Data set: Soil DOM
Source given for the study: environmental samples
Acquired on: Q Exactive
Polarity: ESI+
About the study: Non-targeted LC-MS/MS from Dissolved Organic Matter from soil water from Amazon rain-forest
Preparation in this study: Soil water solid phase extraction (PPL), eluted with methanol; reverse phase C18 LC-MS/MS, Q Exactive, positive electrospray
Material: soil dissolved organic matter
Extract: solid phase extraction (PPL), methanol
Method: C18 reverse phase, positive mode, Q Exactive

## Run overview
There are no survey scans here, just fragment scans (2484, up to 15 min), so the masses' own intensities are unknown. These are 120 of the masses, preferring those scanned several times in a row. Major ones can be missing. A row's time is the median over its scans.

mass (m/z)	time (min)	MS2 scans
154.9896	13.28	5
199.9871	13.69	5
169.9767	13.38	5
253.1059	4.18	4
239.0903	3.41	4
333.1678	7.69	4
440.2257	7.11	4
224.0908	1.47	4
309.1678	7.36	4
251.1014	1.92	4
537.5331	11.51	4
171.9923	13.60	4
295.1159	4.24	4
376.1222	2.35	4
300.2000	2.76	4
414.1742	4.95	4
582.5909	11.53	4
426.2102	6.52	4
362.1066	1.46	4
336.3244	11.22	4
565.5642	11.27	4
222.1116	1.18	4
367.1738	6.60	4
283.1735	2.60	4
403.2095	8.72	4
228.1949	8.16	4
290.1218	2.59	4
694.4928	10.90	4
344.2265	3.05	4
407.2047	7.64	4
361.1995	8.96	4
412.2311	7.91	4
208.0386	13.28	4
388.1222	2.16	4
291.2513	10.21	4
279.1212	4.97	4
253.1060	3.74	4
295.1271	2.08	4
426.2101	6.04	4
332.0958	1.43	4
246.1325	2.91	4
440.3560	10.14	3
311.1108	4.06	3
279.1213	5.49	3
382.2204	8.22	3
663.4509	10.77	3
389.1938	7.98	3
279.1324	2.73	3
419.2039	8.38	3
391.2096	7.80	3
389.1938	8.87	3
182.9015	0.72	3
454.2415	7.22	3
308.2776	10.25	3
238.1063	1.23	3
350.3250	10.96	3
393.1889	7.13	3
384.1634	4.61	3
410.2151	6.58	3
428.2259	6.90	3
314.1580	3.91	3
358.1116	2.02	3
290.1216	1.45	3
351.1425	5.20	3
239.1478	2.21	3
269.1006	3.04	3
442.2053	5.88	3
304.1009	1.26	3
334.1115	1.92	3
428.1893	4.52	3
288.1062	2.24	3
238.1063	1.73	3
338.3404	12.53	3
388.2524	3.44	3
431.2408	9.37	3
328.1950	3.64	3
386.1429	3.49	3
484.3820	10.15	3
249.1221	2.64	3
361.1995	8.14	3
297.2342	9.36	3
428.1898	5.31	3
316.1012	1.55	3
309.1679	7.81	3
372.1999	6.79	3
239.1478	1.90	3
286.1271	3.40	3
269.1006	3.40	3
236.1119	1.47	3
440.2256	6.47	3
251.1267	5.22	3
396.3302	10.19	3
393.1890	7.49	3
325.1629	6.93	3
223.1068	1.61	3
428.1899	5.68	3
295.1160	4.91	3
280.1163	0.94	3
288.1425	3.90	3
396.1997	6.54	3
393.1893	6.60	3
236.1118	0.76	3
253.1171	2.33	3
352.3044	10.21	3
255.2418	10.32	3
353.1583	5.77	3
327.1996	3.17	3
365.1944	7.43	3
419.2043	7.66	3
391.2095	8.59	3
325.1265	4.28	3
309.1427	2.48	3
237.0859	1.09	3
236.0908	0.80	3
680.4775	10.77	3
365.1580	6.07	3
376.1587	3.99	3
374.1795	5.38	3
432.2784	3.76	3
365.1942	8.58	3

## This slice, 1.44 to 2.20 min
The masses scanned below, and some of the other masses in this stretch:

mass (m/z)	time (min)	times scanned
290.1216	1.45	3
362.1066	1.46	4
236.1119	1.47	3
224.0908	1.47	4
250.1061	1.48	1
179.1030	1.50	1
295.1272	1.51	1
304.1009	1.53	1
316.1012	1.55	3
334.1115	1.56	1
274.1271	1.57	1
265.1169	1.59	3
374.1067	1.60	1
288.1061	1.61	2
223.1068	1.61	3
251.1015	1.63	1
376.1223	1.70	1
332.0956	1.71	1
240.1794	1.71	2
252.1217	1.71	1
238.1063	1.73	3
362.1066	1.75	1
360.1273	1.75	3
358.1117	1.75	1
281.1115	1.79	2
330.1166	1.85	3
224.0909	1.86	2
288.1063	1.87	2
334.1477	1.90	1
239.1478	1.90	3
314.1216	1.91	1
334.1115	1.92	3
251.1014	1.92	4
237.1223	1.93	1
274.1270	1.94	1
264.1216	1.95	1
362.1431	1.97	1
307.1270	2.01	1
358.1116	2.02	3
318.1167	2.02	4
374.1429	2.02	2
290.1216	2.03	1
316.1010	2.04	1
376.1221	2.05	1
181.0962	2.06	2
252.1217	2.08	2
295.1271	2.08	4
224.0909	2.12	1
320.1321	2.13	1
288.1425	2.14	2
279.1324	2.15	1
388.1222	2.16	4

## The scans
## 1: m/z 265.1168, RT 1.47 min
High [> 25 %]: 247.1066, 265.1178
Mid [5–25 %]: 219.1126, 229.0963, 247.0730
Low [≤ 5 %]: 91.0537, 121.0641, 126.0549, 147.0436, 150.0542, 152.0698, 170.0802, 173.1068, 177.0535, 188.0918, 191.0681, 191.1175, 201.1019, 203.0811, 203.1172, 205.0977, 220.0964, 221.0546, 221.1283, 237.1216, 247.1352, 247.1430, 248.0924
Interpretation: The ion is C13H17N2O4+.

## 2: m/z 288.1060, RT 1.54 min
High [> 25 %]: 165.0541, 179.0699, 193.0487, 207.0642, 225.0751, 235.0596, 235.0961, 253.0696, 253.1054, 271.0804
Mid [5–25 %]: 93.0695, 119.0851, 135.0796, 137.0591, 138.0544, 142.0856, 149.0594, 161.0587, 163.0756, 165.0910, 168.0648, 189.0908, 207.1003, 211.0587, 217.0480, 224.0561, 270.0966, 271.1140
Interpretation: The ion is C12H18NO7+.

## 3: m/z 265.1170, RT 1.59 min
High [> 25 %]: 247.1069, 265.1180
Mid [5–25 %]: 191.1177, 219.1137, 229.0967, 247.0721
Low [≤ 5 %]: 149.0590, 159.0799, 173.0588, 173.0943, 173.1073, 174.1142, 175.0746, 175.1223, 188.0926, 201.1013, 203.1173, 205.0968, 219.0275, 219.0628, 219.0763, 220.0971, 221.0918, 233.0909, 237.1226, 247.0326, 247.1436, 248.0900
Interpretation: The ion is C13H17N2O4+.
Candidates for C13H16N2O4 [M+H]+, with the chance of each: Sanguinolentaquinone, O=C1C=C(NCCCO)c2c(CCO)c[nH]c2C1=O (0.18); not listed (0.82)

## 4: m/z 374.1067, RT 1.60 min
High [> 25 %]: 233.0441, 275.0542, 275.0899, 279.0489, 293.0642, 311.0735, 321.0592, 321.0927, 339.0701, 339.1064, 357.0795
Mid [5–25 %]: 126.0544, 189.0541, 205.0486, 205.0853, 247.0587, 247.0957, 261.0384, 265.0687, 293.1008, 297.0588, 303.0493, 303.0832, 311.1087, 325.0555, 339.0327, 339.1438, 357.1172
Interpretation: C15H20NO10+; most likely C15H16O10 as [M+NH4]+. No structure assigned.

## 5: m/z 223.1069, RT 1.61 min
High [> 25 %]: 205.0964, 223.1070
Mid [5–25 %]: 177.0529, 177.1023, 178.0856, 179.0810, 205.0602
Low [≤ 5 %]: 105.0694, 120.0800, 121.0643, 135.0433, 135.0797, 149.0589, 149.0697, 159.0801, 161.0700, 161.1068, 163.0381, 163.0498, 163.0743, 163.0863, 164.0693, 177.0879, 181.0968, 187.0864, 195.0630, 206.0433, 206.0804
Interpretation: C11H15N2O3+; most likely C11H14N2O3 as [M+H]+. No structure assigned.

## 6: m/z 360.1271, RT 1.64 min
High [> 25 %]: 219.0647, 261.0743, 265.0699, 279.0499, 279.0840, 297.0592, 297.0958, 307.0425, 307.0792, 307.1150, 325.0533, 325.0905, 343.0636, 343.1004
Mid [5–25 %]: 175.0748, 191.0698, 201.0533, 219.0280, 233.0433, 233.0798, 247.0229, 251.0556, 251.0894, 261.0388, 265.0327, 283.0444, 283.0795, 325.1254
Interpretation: C15H22NO9+; most likely C15H18O9 as [M+NH4]+. No structure assigned.

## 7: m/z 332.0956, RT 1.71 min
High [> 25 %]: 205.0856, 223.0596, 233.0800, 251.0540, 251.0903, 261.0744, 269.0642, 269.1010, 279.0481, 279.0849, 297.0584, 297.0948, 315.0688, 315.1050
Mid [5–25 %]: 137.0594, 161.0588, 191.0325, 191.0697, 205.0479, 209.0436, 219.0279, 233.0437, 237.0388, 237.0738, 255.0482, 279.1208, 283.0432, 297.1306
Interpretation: Losses from the precursor: NH3 to 315.0688, H2O + NH3 to 297.0584. C13H18NO9+; most likely C13H14O9 as [M+NH4]+. No structure assigned.

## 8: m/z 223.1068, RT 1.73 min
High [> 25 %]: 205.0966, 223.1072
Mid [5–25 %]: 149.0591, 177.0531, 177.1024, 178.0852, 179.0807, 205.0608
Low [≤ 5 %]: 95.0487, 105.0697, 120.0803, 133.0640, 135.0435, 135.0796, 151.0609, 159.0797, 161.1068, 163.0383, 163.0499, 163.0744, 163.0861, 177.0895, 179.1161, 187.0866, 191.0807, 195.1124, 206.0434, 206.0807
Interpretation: C11H15N2O3+; most likely C11H14N2O3 as [M+H]+. No structure assigned.

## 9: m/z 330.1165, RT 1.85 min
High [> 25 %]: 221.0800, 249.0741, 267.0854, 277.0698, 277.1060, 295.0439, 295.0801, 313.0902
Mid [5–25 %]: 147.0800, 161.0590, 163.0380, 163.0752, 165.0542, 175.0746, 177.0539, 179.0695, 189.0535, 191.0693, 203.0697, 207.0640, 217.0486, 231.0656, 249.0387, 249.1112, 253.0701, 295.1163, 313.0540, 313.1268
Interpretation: C14H20NO8+; most likely C14H16O8 as [M+NH4]+. No structure assigned.

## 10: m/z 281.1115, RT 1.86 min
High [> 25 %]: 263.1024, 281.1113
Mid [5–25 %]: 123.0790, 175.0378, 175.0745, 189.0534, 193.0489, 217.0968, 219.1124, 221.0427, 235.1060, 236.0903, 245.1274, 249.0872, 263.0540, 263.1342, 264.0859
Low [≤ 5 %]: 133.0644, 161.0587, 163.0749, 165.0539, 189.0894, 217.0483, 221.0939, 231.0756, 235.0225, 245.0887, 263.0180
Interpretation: Losses from the precursor: NH3 to 264.0859, CH3NO to 236.0903, CH2O2 to 235.1060, CH2O2 + H2O to 217.0968. Ion formula probably C13H17N2O5+.

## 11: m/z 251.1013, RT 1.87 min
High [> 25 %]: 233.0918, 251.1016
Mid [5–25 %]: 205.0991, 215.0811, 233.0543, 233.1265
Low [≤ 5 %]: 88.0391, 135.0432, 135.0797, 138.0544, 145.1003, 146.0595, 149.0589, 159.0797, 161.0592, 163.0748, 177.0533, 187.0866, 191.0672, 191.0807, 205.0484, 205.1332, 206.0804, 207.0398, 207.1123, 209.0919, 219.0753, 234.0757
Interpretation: The ion is C12H15N2O4+.

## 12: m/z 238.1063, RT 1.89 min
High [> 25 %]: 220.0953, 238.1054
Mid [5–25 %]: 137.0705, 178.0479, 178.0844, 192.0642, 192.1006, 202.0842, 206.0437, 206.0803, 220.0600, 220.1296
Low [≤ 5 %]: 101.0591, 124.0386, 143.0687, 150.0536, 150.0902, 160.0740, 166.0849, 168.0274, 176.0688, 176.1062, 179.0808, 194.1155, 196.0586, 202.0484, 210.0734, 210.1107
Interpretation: Losses from the precursor: H2O to 220.0953, CH4O to 206.0803, CH2O2 to 192.1006, C2H4O2 to 178.0844. Ion formula probably C12H16NO4+. This spectrum alone may not be enough to confirm it.

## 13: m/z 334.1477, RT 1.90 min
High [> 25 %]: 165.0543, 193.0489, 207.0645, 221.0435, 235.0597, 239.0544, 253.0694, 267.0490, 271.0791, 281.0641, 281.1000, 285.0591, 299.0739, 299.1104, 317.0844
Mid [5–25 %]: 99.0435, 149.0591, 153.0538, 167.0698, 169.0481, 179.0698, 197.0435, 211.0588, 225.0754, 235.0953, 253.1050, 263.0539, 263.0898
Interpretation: Likely metal adduct ion.

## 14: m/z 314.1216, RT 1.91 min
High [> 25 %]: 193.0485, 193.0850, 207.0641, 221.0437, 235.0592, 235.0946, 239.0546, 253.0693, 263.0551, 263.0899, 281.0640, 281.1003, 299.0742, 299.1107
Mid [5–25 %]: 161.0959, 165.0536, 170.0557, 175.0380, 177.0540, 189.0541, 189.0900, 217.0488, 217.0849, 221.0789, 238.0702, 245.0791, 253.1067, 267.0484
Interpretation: Fragments with one fitting formula: 170.0557 C6H8N3O3+. Formula: undetermined. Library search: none.

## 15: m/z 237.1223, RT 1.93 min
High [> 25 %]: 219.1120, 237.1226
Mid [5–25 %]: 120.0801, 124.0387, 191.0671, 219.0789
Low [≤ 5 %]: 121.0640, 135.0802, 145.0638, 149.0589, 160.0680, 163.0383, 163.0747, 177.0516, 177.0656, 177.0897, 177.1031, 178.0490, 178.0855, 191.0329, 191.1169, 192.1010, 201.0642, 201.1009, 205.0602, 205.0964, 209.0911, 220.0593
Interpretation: The ion is C12H17N2O3+.

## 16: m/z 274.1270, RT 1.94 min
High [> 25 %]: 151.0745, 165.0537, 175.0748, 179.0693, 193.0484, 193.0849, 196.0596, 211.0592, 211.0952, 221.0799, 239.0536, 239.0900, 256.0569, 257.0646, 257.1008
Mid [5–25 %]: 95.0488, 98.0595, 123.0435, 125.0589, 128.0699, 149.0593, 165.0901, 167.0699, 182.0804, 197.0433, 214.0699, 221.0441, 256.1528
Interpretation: The ion is C12H20NO6+.

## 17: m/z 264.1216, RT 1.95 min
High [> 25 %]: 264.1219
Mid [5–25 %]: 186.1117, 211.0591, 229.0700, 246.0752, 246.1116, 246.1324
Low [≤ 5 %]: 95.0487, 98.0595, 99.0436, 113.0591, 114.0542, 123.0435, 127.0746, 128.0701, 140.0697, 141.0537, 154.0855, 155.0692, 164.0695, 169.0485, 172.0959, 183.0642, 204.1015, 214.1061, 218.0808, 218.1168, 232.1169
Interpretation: Losses from the precursor: H2O to 246.1116, CH2O2 to 218.1168, C2H6O to 218.0808, C2H4O2 to 204.1015. Ion formula probably C14H18NO4+.

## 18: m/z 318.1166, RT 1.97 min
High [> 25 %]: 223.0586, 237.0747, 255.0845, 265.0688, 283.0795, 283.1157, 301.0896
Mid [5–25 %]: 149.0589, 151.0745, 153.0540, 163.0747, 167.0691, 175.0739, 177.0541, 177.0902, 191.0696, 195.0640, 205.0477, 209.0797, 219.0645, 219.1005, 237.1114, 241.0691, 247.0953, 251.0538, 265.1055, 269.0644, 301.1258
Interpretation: C13H20NO8+; most likely C13H16O8 as [M+NH4]+. No structure assigned.

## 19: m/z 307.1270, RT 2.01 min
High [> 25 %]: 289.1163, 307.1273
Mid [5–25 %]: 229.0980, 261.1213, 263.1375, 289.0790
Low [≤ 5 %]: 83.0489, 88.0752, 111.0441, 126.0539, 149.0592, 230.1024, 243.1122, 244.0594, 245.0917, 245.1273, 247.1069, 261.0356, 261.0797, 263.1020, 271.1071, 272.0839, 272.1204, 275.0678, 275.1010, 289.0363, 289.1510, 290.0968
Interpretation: The ion is C15H19N2O5+.

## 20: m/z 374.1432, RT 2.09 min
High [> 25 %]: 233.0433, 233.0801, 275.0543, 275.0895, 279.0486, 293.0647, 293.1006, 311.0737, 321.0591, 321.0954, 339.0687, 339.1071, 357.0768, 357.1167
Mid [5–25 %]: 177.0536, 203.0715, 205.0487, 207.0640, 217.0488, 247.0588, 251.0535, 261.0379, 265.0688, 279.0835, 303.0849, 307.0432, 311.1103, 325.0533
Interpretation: Losses from the precursor: NH3 to 357.1167, H2O + NH3 to 339.1071. C16H24NO9+; most likely C16H20O9 as [M+NH4]+. No structure assigned.

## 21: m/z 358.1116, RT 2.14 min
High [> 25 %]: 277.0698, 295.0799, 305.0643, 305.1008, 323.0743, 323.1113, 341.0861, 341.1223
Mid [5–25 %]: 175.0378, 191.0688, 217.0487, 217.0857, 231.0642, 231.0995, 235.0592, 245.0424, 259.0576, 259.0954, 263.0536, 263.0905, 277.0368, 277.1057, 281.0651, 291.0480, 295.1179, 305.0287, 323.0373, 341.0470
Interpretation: C15H20NO9+; most likely C15H16O9 as [M+NH4]+. No structure assigned.

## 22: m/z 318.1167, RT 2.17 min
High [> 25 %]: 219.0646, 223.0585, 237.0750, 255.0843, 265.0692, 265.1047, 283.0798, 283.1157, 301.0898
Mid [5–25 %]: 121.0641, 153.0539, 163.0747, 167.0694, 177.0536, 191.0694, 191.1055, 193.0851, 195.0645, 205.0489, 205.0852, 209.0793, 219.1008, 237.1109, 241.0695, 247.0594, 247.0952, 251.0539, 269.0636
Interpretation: C13H20NO8+; most likely C13H16O8 as [M+NH4]+. No structure assigned.

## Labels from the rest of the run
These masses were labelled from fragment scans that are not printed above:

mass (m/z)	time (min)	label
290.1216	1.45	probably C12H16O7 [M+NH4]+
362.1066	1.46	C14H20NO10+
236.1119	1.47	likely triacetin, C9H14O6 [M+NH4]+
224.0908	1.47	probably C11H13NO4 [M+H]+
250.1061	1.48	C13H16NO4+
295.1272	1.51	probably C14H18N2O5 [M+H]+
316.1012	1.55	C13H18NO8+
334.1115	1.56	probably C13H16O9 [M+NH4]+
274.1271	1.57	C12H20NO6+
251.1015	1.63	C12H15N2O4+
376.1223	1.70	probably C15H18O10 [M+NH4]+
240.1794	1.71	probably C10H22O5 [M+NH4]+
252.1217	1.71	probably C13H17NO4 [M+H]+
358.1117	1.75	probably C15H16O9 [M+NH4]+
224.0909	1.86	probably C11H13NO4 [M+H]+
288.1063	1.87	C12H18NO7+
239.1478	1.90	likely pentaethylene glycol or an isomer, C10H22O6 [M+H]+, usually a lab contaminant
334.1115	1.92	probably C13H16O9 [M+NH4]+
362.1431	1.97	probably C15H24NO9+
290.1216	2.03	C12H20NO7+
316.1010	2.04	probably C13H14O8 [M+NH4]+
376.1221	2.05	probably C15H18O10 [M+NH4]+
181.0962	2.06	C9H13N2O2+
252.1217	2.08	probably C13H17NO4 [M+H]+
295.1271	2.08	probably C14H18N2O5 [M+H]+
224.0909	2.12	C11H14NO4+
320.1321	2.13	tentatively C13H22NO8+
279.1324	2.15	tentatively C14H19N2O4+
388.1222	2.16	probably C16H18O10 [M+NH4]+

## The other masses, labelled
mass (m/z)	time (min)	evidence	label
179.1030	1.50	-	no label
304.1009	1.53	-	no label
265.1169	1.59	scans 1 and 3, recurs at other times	C13H17N2O4+ (perhaps background, or a peak's tail)
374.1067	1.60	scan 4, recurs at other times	probably C15H16O10 [M+NH4]+ (perhaps background, or a peak's tail)
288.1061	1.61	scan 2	C12H18NO7+
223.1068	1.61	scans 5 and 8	probably C11H14N2O3 [M+H]+
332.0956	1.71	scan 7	probably C13H14O9 [M+NH4]+
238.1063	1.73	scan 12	tentatively C12H16NO4+
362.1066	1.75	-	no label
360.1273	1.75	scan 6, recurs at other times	probably C15H18O9 [M+NH4]+ (perhaps background, or a peak's tail)
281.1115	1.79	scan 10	tentatively C13H17N2O5+
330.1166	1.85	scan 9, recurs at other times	probably C14H16O8 [M+NH4]+ (perhaps background, or a peak's tail)
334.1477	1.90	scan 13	probably a metal adduct ion
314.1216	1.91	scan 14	no label
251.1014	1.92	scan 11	C12H15N2O4+
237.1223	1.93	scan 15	C12H17N2O3+
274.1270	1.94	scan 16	C12H20NO6+
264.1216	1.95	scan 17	tentatively C14H18NO4+
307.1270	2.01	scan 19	C15H19N2O5+
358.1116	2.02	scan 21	probably C15H16O9 [M+NH4]+
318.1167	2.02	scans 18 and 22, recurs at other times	probably C13H16O8 [M+NH4]+ (perhaps background, or a peak's tail)
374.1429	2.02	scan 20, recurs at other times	probably C16H20O9 [M+NH4]+ (perhaps background, or a peak's tail)
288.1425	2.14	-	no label